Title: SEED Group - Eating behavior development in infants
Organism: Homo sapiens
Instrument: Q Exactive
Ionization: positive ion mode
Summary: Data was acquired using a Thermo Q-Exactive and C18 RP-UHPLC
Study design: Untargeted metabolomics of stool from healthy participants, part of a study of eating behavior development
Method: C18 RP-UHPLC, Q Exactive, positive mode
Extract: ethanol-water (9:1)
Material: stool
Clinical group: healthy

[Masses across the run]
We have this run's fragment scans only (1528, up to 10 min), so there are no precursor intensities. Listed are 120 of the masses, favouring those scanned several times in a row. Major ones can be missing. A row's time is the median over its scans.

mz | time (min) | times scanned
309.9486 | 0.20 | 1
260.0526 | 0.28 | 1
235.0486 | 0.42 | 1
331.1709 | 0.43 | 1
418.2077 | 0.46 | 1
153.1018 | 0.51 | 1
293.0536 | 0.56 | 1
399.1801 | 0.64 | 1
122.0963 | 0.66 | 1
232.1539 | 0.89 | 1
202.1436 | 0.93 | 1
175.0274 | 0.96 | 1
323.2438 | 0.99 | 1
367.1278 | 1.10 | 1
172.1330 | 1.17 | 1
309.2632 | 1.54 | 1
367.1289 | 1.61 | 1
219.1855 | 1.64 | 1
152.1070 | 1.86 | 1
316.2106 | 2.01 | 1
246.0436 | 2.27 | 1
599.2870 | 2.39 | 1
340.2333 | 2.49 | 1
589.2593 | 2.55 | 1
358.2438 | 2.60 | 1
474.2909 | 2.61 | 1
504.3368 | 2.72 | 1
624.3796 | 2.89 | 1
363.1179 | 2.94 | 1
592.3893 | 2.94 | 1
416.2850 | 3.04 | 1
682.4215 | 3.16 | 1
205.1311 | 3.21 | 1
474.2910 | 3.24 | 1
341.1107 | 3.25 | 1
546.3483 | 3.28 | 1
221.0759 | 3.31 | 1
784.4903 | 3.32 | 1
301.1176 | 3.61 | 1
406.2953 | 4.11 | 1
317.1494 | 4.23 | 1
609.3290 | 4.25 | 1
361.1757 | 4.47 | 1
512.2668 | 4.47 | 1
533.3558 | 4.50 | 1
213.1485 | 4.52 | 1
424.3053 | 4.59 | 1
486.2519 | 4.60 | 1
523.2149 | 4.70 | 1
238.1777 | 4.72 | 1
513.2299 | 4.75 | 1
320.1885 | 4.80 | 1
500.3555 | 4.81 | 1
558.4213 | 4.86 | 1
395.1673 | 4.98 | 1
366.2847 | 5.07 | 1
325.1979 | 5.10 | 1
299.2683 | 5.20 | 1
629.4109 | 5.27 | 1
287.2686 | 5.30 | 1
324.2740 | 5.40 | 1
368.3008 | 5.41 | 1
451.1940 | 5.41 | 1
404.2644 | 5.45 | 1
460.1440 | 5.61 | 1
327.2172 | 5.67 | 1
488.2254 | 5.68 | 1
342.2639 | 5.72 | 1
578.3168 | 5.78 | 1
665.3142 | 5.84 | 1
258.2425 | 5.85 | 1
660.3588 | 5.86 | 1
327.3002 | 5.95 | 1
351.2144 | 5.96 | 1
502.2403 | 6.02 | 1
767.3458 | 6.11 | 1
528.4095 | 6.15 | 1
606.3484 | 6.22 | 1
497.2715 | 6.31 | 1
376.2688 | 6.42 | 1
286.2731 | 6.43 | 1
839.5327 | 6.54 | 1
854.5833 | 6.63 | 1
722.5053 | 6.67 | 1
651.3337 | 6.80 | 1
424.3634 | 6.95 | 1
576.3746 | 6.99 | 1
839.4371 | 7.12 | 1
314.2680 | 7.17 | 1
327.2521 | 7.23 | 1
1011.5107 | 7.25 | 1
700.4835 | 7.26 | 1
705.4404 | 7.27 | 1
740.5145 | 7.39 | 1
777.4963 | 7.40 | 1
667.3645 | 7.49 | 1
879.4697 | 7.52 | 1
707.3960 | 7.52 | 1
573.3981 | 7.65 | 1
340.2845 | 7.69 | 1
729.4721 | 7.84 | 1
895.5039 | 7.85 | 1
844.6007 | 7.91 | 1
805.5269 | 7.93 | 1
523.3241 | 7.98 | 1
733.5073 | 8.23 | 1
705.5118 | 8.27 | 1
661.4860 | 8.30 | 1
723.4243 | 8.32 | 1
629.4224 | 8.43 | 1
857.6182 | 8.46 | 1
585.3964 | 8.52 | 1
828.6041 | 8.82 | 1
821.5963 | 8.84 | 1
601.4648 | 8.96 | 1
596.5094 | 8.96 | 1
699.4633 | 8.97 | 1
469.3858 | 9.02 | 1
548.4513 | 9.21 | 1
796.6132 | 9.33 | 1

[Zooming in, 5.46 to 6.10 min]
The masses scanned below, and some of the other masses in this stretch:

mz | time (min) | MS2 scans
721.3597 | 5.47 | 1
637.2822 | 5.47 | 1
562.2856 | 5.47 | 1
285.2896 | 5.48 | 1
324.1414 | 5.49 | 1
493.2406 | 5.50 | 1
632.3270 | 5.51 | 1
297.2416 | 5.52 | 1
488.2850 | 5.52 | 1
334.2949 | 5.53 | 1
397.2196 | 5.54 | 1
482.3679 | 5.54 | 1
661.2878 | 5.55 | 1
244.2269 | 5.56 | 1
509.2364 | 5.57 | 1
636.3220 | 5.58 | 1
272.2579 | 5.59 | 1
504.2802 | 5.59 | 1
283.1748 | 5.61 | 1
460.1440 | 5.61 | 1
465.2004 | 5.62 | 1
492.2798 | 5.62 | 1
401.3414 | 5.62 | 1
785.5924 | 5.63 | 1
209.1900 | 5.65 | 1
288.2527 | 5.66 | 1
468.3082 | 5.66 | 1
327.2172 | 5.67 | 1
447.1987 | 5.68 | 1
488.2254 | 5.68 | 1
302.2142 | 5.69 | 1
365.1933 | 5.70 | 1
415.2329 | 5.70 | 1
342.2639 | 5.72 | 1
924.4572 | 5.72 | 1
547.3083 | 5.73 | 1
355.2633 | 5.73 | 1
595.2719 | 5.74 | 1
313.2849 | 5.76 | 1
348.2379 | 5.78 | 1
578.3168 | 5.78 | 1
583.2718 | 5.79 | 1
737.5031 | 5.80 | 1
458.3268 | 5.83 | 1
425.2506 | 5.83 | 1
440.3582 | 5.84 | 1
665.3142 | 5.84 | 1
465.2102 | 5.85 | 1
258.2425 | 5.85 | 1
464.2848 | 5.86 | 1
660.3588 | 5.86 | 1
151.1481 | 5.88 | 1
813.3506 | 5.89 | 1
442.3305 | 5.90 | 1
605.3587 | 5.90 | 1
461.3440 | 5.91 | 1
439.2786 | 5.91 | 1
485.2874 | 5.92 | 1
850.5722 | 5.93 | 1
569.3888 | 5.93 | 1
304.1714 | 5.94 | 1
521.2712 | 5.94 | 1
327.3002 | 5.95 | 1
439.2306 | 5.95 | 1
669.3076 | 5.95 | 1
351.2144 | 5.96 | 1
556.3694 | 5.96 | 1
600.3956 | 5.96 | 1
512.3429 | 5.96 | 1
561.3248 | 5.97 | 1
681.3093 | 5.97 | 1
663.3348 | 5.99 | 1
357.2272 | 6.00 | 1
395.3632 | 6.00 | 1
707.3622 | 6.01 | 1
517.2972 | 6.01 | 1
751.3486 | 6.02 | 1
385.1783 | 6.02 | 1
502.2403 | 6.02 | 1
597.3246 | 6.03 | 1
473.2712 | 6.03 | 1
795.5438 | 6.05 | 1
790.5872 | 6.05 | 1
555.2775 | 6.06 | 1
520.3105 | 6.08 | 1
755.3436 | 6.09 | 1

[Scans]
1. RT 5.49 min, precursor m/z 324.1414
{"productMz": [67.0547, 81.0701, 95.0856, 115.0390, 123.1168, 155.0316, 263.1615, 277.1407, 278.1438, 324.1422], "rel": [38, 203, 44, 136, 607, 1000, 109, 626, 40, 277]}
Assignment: C14H23NNaO6+; most likely C14H23NO6 as [M+Na]+. No structure assigned. Estimated probability 0.96. Class: Fatty Acyls.
Peak formulas, by exact mass: m/z 81.0701 C6H9+; m/z 95.0856 C7H11+; m/z 115.0390 C5H7O3+; m/z 123.1168 C9H15+; m/z 155.0316 C5H8NaO4+; m/z 324.1422 C14H23NNaO6+ (precursor)

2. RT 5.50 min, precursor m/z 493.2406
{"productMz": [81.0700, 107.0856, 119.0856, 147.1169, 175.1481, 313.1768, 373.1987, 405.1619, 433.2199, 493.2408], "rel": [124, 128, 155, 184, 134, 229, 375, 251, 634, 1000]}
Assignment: C24H38NaO9+; most likely C24H38O9 as [M+Na]+. No structure assigned. Estimated probability 0.91.
Peak formulas, by exact mass: m/z 81.0700 C6H9+; m/z 107.0856 C8H11+; m/z 119.0856 C9H11+; m/z 147.1169 C11H15+; m/z 175.1481 C13H19+; m/z 313.1768 C18H26NaO3+; m/z 373.1987 C20H30NaO5+; m/z 433.2199 C22H34NaO7+ loss of C2H4O2; m/z 493.2408 C24H38NaO9+ (precursor)

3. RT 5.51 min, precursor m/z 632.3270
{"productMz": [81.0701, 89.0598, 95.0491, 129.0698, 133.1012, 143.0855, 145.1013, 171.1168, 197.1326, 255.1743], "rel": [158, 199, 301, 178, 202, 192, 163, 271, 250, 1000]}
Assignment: C30H50NO13+; most likely C30H46O13 as [M+NH4]+. No structure assigned. Estimated probability 0.96.
Peak formulas, by exact mass: m/z 81.0701 C6H9+; m/z 89.0598 C4H9O2+; m/z 95.0491 C6H7O+; m/z 129.0698 C10H9+; m/z 143.0855 C11H11+; m/z 145.1013 C11H13+; m/z 171.1168 C13H15+; m/z 197.1326 C15H17+; m/z 255.1743 C18H23O+

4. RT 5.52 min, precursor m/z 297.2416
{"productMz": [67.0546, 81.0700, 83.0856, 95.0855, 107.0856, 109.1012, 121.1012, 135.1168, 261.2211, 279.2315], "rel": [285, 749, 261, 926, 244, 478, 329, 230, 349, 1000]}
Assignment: The ion is C18H33O3+. Estimated probability 1.00.
Peak formulas, by exact mass: m/z 67.0546 C5H7+; m/z 81.0700 C6H9+; m/z 83.0856 C6H11+; m/z 95.0855 C7H11+; m/z 107.0856 C8H11+; m/z 109.1012 C8H13+; m/z 121.1012 C9H13+; m/z 135.1168 C10H15+; m/z 261.2211 C18H29O+ loss of 2 H2O; m/z 279.2315 C18H31O2+ loss of H2O

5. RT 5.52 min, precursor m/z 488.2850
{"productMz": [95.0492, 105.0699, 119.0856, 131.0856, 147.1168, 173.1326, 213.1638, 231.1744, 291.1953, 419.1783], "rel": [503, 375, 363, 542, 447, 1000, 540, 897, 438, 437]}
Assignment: Comes out with scan 2, and together they fit one molecule, C24H38O9, as [M+Na]+ there and [M+NH4]+ here. That would make the ion C24H42NO9+.
Peak formulas, by exact mass: m/z 95.0492 C6H7O+; m/z 105.0699 C8H9+; m/z 119.0856 C9H11+; m/z 131.0856 C10H11+; m/z 147.1168 C11H15+; m/z 173.1326 C13H17+; m/z 213.1638 C16H21+; m/z 231.1744 C16H23O+; m/z 291.1953 C18H27O3+

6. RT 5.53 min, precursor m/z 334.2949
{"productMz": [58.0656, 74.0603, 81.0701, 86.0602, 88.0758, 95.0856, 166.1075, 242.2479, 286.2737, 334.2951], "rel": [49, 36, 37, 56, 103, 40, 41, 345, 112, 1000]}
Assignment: The ion is C18H40NO4+. Estimated probability 0.99. Class: Organonitrogen compounds.
Peak formulas, by exact mass: m/z 58.0656 C3H8N+; m/z 74.0603 C3H8NO+; m/z 81.0701 C6H9+; m/z 86.0602 C4H8NO+; m/z 88.0758 C4H10NO+; m/z 95.0856 C7H11+; m/z 166.1075 C6H16NO4+; m/z 242.2479 C15H32NO+ loss of C3H8O3; m/z 286.2737 C17H36NO2+ loss of CH4O2; m/z 334.2951 C18H40NO4+ (precursor)

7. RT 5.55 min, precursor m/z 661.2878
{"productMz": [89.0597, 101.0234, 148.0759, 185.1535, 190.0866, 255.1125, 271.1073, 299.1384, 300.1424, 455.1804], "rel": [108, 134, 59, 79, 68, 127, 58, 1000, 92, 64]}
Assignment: Fragments with one fitting formula: 101.0234 C4H5O3+, 89.0597 C4H9O2+.

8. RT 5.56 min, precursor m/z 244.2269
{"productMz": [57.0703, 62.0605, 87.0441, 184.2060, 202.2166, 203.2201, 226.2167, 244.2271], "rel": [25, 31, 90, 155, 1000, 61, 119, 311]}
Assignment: C14H30NO2+; most likely C14H29NO2 as [M+H]+. No structure assigned. Estimated probability 0.99. Class: Carboxylic acids and derivatives.
Ranked candidates for C14H29NO2 [M+H]+: CCCCCCCCCCN(CCO)C(C)=O (in silico) 0.21; not listed 0.79
Peak formulas, by exact mass: m/z 87.0441 C4H7O2+; m/z 184.2060 C12H26N+ loss of C2H4O2; m/z 202.2166 C12H28NO+ loss of C2H2O; m/z 226.2167 C14H28NO+ loss of H2O; m/z 244.2271 C14H30NO2+ (precursor)

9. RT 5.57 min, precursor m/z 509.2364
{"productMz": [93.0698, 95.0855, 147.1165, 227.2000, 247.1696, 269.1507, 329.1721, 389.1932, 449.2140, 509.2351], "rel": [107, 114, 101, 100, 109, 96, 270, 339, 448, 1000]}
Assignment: C24H38NaO10+; most likely C24H38O10 as [M+Na]+. No structure assigned. Estimated probability 0.92.
Peak formulas, by exact mass: m/z 93.0698 C7H9+; m/z 95.0855 C7H11+; m/z 147.1165 C11H15+; m/z 227.2000 C14H27O2+; m/z 247.1696 C16H23O2+; m/z 269.1507 C16H22NaO2+; m/z 329.1721 C18H26NaO4+; m/z 389.1932 C20H30NaO6+; m/z 449.2140 C22H34NaO8+ loss of C2H4O2; m/z 509.2351 C24H38NaO10+ (precursor)

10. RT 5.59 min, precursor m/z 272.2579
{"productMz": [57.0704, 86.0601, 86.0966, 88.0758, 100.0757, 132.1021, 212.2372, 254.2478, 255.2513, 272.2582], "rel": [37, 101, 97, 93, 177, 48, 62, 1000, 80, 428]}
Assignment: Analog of N-(10-hydroxy-10-methylundecyl)acetamide (CC(=O)NCCCCCCCCCC(C)(C)O); mass difference +28.0313, +C2H4. That gives C16H33NO2 ([M+H]+). The formula is firmer than the structure.
Peak formulas, by exact mass: m/z 57.0704 C4H9+; m/z 88.0758 C4H10NO+; m/z 100.0757 C5H10NO+; m/z 212.2372 C14H30N+ loss of C2H4O2; m/z 254.2478 C16H32NO+ loss of H2O; m/z 272.2582 C16H34NO2+ (precursor)

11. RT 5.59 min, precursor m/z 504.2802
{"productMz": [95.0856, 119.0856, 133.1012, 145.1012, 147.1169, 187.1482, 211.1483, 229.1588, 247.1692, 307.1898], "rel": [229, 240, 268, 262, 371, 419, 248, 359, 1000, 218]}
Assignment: Appears at about the same time as scan 9, and together they fit one molecule, C24H38O10, as [M+Na]+ there and [M+NH4]+ here. The ion is then C24H42NO10+.
Peak formulas, by exact mass: m/z 95.0856 C7H11+; m/z 119.0856 C9H11+; m/z 145.1012 C11H13+; m/z 147.1169 C11H15+; m/z 187.1482 C14H19+; m/z 211.1483 C16H19+; m/z 229.1588 C16H21O+; m/z 247.1692 C16H23O2+; m/z 307.1898 C18H27O4+

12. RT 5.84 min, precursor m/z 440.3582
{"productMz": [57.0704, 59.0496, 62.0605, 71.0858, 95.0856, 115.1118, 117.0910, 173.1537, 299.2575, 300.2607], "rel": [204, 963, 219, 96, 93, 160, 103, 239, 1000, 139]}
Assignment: The ion is C22H50NO7+. Estimated probability 0.96. Class: Organooxygen compounds.
Peak formulas, by exact mass: m/z 57.0704 C4H9+; m/z 59.0496 C3H7O+; m/z 71.0858 C5H11+; m/z 95.0856 C7H11+; m/z 115.1118 C7H15O+; m/z 117.0910 C6H13O2+; m/z 173.1537 C10H21O2+

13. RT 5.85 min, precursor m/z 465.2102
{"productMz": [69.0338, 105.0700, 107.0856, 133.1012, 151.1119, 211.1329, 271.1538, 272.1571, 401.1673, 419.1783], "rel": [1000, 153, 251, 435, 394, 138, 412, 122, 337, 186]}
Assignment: Fragments with one fitting formula: 151.1119 C10H15O+, 107.0856 C8H11+, 105.0700 C8H9+, 69.0338 C4H5O+.

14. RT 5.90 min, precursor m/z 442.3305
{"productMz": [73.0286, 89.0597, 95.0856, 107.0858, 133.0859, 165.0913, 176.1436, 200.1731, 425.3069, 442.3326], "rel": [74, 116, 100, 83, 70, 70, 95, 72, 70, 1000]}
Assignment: Best ion formula, uncertain: C28H44NO3+. Estimated probability 0.55.
Peak formulas, by exact mass: m/z 73.0286 C3H5O2+; m/z 95.0856 C7H11+; m/z 107.0858 C8H11+; m/z 165.0913 C10H13O2+; m/z 176.1436 C12H18N+; m/z 442.3326 C28H44NO3+ (precursor)

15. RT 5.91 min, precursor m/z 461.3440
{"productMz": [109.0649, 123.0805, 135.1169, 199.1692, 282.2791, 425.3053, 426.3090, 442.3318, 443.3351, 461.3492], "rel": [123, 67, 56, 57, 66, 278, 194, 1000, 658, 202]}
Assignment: Neutral losses: H2O to 443.3351. Fragments with one fitting formula: 135.1169 C10H15+, 123.0805 C8H11O+, 109.0649 C7H9O+.

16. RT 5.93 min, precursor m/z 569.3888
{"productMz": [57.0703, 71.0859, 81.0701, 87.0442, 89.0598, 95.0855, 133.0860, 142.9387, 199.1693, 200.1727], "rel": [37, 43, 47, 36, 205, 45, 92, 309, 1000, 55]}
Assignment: Tentatively CCCCCCCCCC(=O)OCCOCCOCCOCCOCCOCCOCCOCCOCCO (C28H56O11, [M+H]+). Estimated probability 0.61.
Ranked candidates for C28H56O11 [M+H]+: CCCCCCCCCC(=O)OCCOCCOCCOCCOCCOCCOCCOCCOCCO 0.61; not listed 0.39
Peak formulas, by exact mass: m/z 71.0859 C5H11+; m/z 81.0701 C6H9+; m/z 89.0598 C4H9O2+; m/z 95.0855 C7H11+; m/z 199.1693 C12H23O2+

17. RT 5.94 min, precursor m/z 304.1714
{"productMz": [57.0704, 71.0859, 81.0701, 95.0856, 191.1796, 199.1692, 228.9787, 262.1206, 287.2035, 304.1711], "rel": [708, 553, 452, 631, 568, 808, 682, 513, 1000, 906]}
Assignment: Fragments with one fitting formula: 95.0856 C7H11+, 81.0701 C6H9+, 71.0859 C5H11+, 57.0704 C4H9+.

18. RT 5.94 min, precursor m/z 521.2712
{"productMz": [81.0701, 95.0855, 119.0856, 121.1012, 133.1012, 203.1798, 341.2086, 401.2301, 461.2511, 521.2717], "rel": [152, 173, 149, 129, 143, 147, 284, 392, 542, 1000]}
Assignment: Best ion formula, uncertain: C26H42NaO9+. Estimated probability 0.63.
Peak formulas, by exact mass: m/z 81.0701 C6H9+; m/z 95.0855 C7H11+; m/z 119.0856 C9H11+; m/z 121.1012 C9H13+; m/z 203.1798 C15H23+; m/z 341.2086 C20H30NaO3+; m/z 401.2301 C22H34NaO5+; m/z 461.2511 C24H38NaO7+ loss of C2H4O2; m/z 521.2717 C26H42NaO9+ (precursor)

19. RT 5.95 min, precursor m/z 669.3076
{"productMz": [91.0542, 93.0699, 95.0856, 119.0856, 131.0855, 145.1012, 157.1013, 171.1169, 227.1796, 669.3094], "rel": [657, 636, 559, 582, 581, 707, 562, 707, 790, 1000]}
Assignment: Fragments with one fitting formula: 171.1169 C13H15+, 157.1013 C12H13+, 145.1012 C11H13+, 131.0855 C10H11+, 119.0856 C9H11+, 95.0856 C7H11+, 93.0699 C7H9+, 91.0542 C7H7+. Possible markers: 91.0542 (benzyl or tropylium). Tentative formulas, best first: C28H49N2O16+ 0.43.

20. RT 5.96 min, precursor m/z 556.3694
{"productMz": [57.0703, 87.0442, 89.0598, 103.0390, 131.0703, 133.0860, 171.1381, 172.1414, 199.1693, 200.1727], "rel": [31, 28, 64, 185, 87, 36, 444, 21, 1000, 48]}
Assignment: Tentatively CCCCCCCCCC(=O)OCCOCCOCCOCCOCCOCCOCCOCC(=O)O (C26H50O11, [M+NH4]+). Estimated probability 0.63. Class: Carboxylic acids and derivatives.
Ranked candidates for C26H50O11 [M+NH4]+: CCCCCCCCCC(=O)OCCOCCOCCOCCOCCOCCOCCOCC(=O)O 0.63; not listed 0.37
Peak formulas, by exact mass: m/z 89.0598 C4H9O2+; m/z 103.0390 C4H7O3+; m/z 131.0703 C6H11O3+; m/z 171.1381 C10H19O2+; m/z 199.1693 C12H23O2+

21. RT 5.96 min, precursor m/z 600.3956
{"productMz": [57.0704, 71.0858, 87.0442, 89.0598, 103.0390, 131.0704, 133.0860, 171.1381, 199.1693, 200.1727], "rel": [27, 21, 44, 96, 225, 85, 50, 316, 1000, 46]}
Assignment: Likely CCCCCCCCCC(=O)OCCOCCOCCOCCOCCOCCOCCOCCOCC(=O)O (C28H54O12, [M+NH4]+). Estimated probability 0.76. Class: Carboxylic acids and derivatives.
Ranked candidates for C28H54O12 [M+NH4]+: CCCCCCCCCC(=O)OCCOCCOCCOCCOCCOCCOCCOCCOCC(=O)O 0.76; not listed 0.24
Peak formulas, by exact mass: m/z 87.0442 C4H7O2+; m/z 89.0598 C4H9O2+; m/z 103.0390 C4H7O3+ (piece *CCOCC(=O)O); m/z 131.0704 C6H11O3+; m/z 171.1381 C10H19O2+ (piece *OC(=O)CCCCCCCCC); m/z 199.1693 C12H23O2+ (piece *CCOC(=O)CCCCCCCCC)

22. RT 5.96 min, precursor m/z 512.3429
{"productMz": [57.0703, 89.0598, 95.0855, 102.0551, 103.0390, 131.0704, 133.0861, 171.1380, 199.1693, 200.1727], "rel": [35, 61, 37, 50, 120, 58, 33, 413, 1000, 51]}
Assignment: C24H50NO10+; most likely C24H46O10 as [M+NH4]+. No structure assigned. Estimated probability 0.99.
Ranked candidates for C24H46O10 [M+NH4]+: CCCCCCCCCC(=O)OCCOCCOCCOCCOCCOCCOCC(=O)O 0.17; CCCCCCCCCC(=O)OCCOCC(OCCO)C1OCC(OCCO)C1OCCO (in silico) 0.09; not listed 0.74
Peak formulas, by exact mass: m/z 89.0598 C4H9O2+; m/z 103.0390 C4H7O3+; m/z 131.0704 C6H11O3+; m/z 171.1380 C10H19O2+; m/z 199.1693 C12H23O2+

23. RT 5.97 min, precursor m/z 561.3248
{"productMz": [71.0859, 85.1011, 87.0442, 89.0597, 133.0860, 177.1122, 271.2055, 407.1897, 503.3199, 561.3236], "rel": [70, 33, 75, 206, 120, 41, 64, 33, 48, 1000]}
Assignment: Elutes with scan 20, and together they fit one molecule, C26H50O11, as [M+NH4]+ there and [M+Na]+ here. So this ion is probably C26H50NaO11+.
Ranked candidates for C26H50O11 [M+Na]+: CCCCCCCCCC(=O)OCCOCCOCCOCCOCCOCCOCCOCC(=O)O 0.49; not listed 0.51
Peak formulas, by exact mass: m/z 71.0859 C5H11+; m/z 85.1011 C6H13+; m/z 87.0442 C4H7O2+; m/z 89.0597 C4H9O2+; m/z 177.1122 C8H17O4+; m/z 271.2055 C19H27O+; m/z 561.3236 C26H50NaO11+ (precursor)

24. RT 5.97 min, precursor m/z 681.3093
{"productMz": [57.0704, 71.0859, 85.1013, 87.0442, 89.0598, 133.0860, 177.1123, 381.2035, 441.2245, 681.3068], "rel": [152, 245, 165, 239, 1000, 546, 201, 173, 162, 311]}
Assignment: Fragments with one fitting formula: 89.0598 C4H9O2+, 87.0442 C4H7O2+, 85.1013 C6H13+, 71.0859 C5H11+, 57.0704 C4H9+. Possible markers: 89.0598 (polyethylene glycol unit). Tentative formulas, best first: C32H50NaO14+ 0.32.

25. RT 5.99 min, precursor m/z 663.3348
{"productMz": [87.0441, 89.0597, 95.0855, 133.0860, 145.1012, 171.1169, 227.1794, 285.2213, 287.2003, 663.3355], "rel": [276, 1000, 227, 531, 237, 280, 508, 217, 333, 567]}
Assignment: Fragments with one fitting formula: 171.1169 C13H15+, 145.1012 C11H13+, 95.0855 C7H11+, 89.0597 C4H9O2+, 87.0441 C4H7O2+. Possible markers: 89.0597 (polyethylene glycol unit). Tentative formulas, best first: C28H56O15P+ 0.21; C35H51O12+ 0.17; C33H52NaO12+ 0.11.

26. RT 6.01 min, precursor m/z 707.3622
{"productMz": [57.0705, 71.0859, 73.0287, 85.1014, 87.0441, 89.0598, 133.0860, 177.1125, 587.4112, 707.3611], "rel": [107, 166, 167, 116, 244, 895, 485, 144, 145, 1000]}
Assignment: Tentative formulas, best first: C37H55O13+ 0.55. The first would be C37H54O13 as [M+H]+. Assuming C37H55O13+: fragments: 177.1125 C8H17O4+, 89.0598 C4H9O2+, 87.0441 C4H7O2+, 85.1014 C6H13+, 73.0287 C3H5O2+, 71.0859 C5H11+, 57.0705 C4H9+.

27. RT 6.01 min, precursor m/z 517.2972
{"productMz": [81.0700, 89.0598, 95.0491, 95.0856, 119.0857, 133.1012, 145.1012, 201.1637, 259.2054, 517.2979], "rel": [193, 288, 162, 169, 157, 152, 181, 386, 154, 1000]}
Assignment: Elutes with scan 22, and the two masses fit one molecule, C24H46O10, as [M+NH4]+ there and [M+Na]+ here. That would make the ion C24H46NaO10+.
Ranked candidates for C24H46O10 [M+Na]+: CCCCCCCCCC(=O)OCCOCCOCCOCCOCCOCCOCC(=O)O 0.43; not listed 0.57
Peak formulas, by exact mass: m/z 81.0700 C6H9+; m/z 89.0598 C4H9O2+; m/z 95.0491 C6H7O+; m/z 95.0856 C7H11+; m/z 119.0857 C9H11+; m/z 145.1012 C11H13+; m/z 201.1637 C15H21+; m/z 259.2054 C18H27O+; m/z 517.2979 C24H46NaO10+ (precursor)

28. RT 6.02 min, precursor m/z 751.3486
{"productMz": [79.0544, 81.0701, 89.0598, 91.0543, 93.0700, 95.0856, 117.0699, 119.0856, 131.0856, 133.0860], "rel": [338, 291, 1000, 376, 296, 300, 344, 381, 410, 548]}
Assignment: Fragments with one fitting formula: 131.0856 C10H11+, 119.0856 C9H11+, 117.0699 C9H9+, 95.0856 C7H11+, 93.0700 C7H9+, 91.0543 C7H7+, 89.0598 C4H9O2+, 81.0701 C6H9+, 79.0544 C6H7+. Possible markers: 91.0543 (benzyl or tropylium), 89.0598 (polyethylene glycol unit). Tentative formulas, best first: C45H51O10+ 0.19.

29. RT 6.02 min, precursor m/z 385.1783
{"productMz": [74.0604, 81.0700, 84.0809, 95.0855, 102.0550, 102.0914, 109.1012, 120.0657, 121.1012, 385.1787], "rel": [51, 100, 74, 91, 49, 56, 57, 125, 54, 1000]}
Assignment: Fragments with one fitting formula: 121.1012 C9H13+, 120.0657 C4H10NO3+, 109.1012 C8H13+, 102.0914 C5H12NO+, 102.0550 C4H8NO2+, 95.0855 C7H11+, 84.0809 C5H10N+, 81.0700 C6H9+, 74.0604 C3H8NO+. Possible markers: 84.0809 (lysine or pipecolate immonium). Tentative formulas, best first: C18H29N2O5S+ 0.20.

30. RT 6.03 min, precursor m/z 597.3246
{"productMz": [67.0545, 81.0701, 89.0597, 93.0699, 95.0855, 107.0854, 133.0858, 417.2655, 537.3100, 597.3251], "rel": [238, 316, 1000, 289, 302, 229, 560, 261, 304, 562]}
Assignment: Fragments with one fitting formula: 107.0854 C8H11+, 95.0855 C7H11+, 93.0699 C7H9+, 89.0597 C4H9O2+, 81.0701 C6H9+, 67.0545 C5H7+. Possible markers: 89.0597 (polyethylene glycol unit).

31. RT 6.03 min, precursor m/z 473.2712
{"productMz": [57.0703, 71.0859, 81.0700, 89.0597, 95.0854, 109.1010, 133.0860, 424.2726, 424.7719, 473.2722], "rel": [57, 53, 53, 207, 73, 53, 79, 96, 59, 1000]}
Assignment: Tentatively CCCCCCCCCC(=O)OCCOCCOCCOCCOCCOCC(=O)O (C22H42O9, [M+Na]+). This scan alone may not settle the call. Estimated probability 0.60.
Ranked candidates for C22H42O9 [M+Na]+: CCCCCCCCCC(=O)OCCOCCOCCOCCOCCOCC(=O)O 0.60; not listed 0.40
Peak formulas, by exact mass: m/z 57.0703 C4H9+; m/z 71.0859 C5H11+; m/z 81.0700 C6H9+; m/z 89.0597 C4H9O2+; m/z 95.0854 C7H11+; m/z 109.1010 C8H13+; m/z 473.2722 C22H42NaO9+ (precursor)

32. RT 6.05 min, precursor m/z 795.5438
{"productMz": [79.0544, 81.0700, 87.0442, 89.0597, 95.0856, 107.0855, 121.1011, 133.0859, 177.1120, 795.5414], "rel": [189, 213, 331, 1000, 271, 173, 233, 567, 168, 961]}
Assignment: Likely CC(O)COC(C)COC(C)COC(C)COC(C)COC(C)COC(C)COC(C)COC(C)COC(C)COC(C)COC(C)COC(C)CO (C39H80O14, [M+Na]+). Estimated probability 0.72. Class: Organooxygen compounds. This ion alone may not settle the call.
Peak formulas, by exact mass: m/z 79.0544 C6H7+; m/z 81.0700 C6H9+; m/z 87.0442 C4H7O2+; m/z 89.0597 C4H9O2+ (piece *COC(C)CO); m/z 95.0856 C7H11+; m/z 107.0855 C8H11+; m/z 121.1011 C9H13+; m/z 177.1120 C8H17O4+; m/z 795.5414 C39H80NaO14+ (precursor)

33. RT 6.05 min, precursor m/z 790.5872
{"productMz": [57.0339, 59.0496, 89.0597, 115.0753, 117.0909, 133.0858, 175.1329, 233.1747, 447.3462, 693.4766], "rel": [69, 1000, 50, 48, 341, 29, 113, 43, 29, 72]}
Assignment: Comes out with scan 32, and the two masses fit one molecule, C39H80O14, as [M+Na]+ there and [M+NH4]+ here. Likely CC(O)COC(C)COC(C)COC(C)COC(C)COC(C)COC(C)COC(C)COC(C)COC(C)COC(C)COC(C)COC(C)CO (C39H80O14, [M+NH4]+). Estimated probability 0.77. Class: Organooxygen compounds.
Ranked candidates for C39H80O14 [M+NH4]+: CC(O)COC(C)COC(C)COC(C)COC(C)COC(C)COC(C)COC(C)COC(C)COC(C)COC(C)COC(C)COC(C)CO 0.77; not listed 0.23
Peak formulas, by exact mass: m/z 57.0339 C3H5O+; m/z 59.0496 C3H7O+; m/z 89.0597 C4H9O2+ (piece *COC(C)CO); m/z 115.0753 C6H11O2+; m/z 117.0909 C6H13O2+; m/z 175.1329 C9H19O3+; m/z 233.1747 C12H25O4+

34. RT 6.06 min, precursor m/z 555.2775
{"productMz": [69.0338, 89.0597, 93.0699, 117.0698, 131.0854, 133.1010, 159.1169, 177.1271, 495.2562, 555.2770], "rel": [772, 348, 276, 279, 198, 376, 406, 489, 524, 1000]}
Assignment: Best ion formula, uncertain: C26H44NaO11+. This ion alone may not settle the call. Estimated probability 0.84.
Peak formulas, by exact mass: m/z 69.0338 C4H5O+; m/z 89.0597 C4H9O2+; m/z 93.0699 C7H9+; m/z 117.0698 C9H9+; m/z 131.0854 C10H11+; m/z 159.1169 C12H15+; m/z 177.1271 C12H17O+; m/z 495.2562 C24H40NaO9+ loss of C2H4O2; m/z 555.2770 C26H44NaO11+ (precursor)

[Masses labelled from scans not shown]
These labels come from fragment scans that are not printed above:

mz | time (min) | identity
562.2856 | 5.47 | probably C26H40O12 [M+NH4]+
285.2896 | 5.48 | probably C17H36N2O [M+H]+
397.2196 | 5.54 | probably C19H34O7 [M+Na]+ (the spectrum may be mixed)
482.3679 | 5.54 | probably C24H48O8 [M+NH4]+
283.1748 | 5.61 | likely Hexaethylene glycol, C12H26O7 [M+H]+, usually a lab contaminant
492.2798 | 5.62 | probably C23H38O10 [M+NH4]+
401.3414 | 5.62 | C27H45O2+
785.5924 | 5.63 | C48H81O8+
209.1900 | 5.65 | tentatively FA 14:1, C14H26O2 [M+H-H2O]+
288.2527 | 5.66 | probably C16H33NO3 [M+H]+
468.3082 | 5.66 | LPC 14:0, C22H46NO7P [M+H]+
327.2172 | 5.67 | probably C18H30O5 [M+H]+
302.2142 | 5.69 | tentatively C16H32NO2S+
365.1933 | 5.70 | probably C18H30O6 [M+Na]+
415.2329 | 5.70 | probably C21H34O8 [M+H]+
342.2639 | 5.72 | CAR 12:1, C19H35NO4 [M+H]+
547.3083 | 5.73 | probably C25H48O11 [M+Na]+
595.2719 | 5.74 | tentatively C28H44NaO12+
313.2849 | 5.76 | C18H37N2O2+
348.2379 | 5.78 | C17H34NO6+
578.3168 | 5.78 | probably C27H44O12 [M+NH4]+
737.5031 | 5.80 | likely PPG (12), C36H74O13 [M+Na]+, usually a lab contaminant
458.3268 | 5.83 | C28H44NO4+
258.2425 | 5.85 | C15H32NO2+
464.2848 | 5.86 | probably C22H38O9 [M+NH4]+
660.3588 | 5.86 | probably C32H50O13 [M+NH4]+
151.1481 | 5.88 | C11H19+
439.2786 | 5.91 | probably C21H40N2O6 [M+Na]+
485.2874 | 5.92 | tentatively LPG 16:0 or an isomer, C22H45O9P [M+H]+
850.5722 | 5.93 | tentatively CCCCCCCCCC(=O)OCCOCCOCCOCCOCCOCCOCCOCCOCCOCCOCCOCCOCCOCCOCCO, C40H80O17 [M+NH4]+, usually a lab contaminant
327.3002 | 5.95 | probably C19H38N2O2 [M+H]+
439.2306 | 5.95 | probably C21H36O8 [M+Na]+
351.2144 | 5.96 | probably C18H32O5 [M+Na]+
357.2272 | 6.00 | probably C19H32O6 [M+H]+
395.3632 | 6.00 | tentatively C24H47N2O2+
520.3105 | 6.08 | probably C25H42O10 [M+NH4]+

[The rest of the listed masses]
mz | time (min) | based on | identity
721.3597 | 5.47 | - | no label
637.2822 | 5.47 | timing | probably [M+Na]+ of the molecule that gives 632.3270 (C30H46O13)
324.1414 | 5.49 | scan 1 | probably C14H23NO6 [M+Na]+
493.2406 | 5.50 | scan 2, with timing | probably [M+Na]+ of the molecule that gives 488.2850 (C24H38O9)
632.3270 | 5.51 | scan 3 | probably C30H46O13 [M+NH4]+
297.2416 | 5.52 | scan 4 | C18H33O3+
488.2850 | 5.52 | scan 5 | probably C24H38O9 [M+NH4]+
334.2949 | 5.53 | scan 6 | C18H40NO4+
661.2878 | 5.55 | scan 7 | no label
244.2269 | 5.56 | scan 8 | probably C14H29NO2 [M+H]+
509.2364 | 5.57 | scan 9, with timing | probably [M+Na]+ of the molecule that gives 504.2802 (C24H38O10)
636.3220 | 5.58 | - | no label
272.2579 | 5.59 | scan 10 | probably C16H33NO2 [M+H]+
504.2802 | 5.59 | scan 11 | probably C24H38O10 [M+NH4]+
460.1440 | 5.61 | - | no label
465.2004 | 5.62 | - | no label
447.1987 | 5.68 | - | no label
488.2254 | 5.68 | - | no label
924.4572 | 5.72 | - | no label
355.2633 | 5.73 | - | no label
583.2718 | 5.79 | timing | probably [M+Na]+ of the molecule that gives 578.3168 (C27H44O12)
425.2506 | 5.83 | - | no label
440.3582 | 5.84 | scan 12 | C22H50NO7+, in a PEG-type series, so probably a contaminant
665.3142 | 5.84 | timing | probably [M+Na]+ of the molecule that gives 660.3588 (C32H50O13)
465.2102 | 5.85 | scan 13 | no label
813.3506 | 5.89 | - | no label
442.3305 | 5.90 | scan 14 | tentatively C28H44NO3+
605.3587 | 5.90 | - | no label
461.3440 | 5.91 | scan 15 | no label
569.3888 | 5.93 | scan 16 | tentatively CCCCCCCCCC(=O)OCCOCCOCCOCCOCCOCCOCCOCCOCCO, C28H56O11 [M+H]+, usually a lab contaminant
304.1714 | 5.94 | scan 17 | no label
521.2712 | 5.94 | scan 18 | tentatively C26H42NaO9+
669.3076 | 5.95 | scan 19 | no label
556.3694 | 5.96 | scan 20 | tentatively CCCCCCCCCC(=O)OCCOCCOCCOCCOCCOCCOCCOCC(=O)O, C26H50O11 [M+NH4]+, usually a lab contaminant
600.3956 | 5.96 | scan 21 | likely CCCCCCCCCC(=O)OCCOCCOCCOCCOCCOCCOCCOCCOCC(=O)O, C28H54O12 [M+NH4]+, usually a lab contaminant
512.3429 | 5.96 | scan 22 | probably C24H46O10 [M+NH4]+
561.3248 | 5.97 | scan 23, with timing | probably [M+Na]+ of the molecule that gives 556.3694 (tentatively CCCCCCCCCC(=O)OCCOCCOCCOCCOCCOCCOCCOCC(=O)O), usually a lab contaminant
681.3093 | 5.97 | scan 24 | no label
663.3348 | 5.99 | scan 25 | no label
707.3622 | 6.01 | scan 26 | no label
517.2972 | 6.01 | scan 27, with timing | probably [M+Na]+ of the molecule that gives 512.3429 (C24H46O10)
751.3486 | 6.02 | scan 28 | no label
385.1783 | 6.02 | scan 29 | no label
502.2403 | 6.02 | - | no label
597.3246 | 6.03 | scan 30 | no label
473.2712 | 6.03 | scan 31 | tentatively CCCCCCCCCC(=O)OCCOCCOCCOCCOCCOCC(=O)O, C22H42O9 [M+Na]+, usually a lab contaminant
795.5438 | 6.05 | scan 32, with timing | probably [M+Na]+ of the molecule that gives 790.5872 (C39H80O14), usually a lab contaminant
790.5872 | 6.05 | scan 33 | likely CC(O)COC(C)COC(C)COC(C)COC(C)COC(C)COC(C)COC(C)COC(C)COC(C)COC(C)COC(C)COC(C)CO, C39H80O14 [M+NH4]+, usually a lab contaminant
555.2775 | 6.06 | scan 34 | tentatively C26H44NaO11+
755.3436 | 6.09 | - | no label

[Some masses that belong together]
- At 5.51 min, 2 masses probably come from one molecule, C30H46O13: 632.3270 [M+NH4]+ and 637.2822 [M+Na]+.
- At 5.52 min, 2 masses probably come from one molecule, C24H38O9: 488.2850 [M+NH4]+ and 493.2406 [M+Na]+.
- At 5.59 min, 2 masses probably come from one molecule, C24H38O10: 504.2802 [M+NH4]+ and 509.2364 [M+Na]+.
- At 5.78 min, 2 masses probably come from one molecule, C27H44O12: 578.3168 [M+NH4]+ and 583.2718 [M+Na]+.
- At 5.86 min, 2 masses probably come from one molecule, C32H50O13: 660.3588 [M+NH4]+ and 665.3142 [M+Na]+.
- At 5.96 min, 2 masses probably come from one molecule, tentatively CCCCCCCCCC(=O)OCCOCCOCCOCCOCCOCCOCCOCC(=O)O (C26H50O11), usually a lab contaminant: 556.3694 [M+NH4]+ and 561.3248 [M+Na]+.
- At 5.96 min, 2 masses probably come from one molecule, C24H46O10: 512.3429 [M+NH4]+ and 517.2972 [M+Na]+.
- At 6.05 min, 2 masses probably come from one molecule, likely CC(O)COC(C)COC(C)COC(C)COC(C)COC(C)COC(C)COC(C)COC(C)COC(C)COC(C)COC(C)COC(C)CO (C39H80O14), usually a lab contaminant: 790.5872 [M+NH4]+ and 795.5438 [M+Na]+.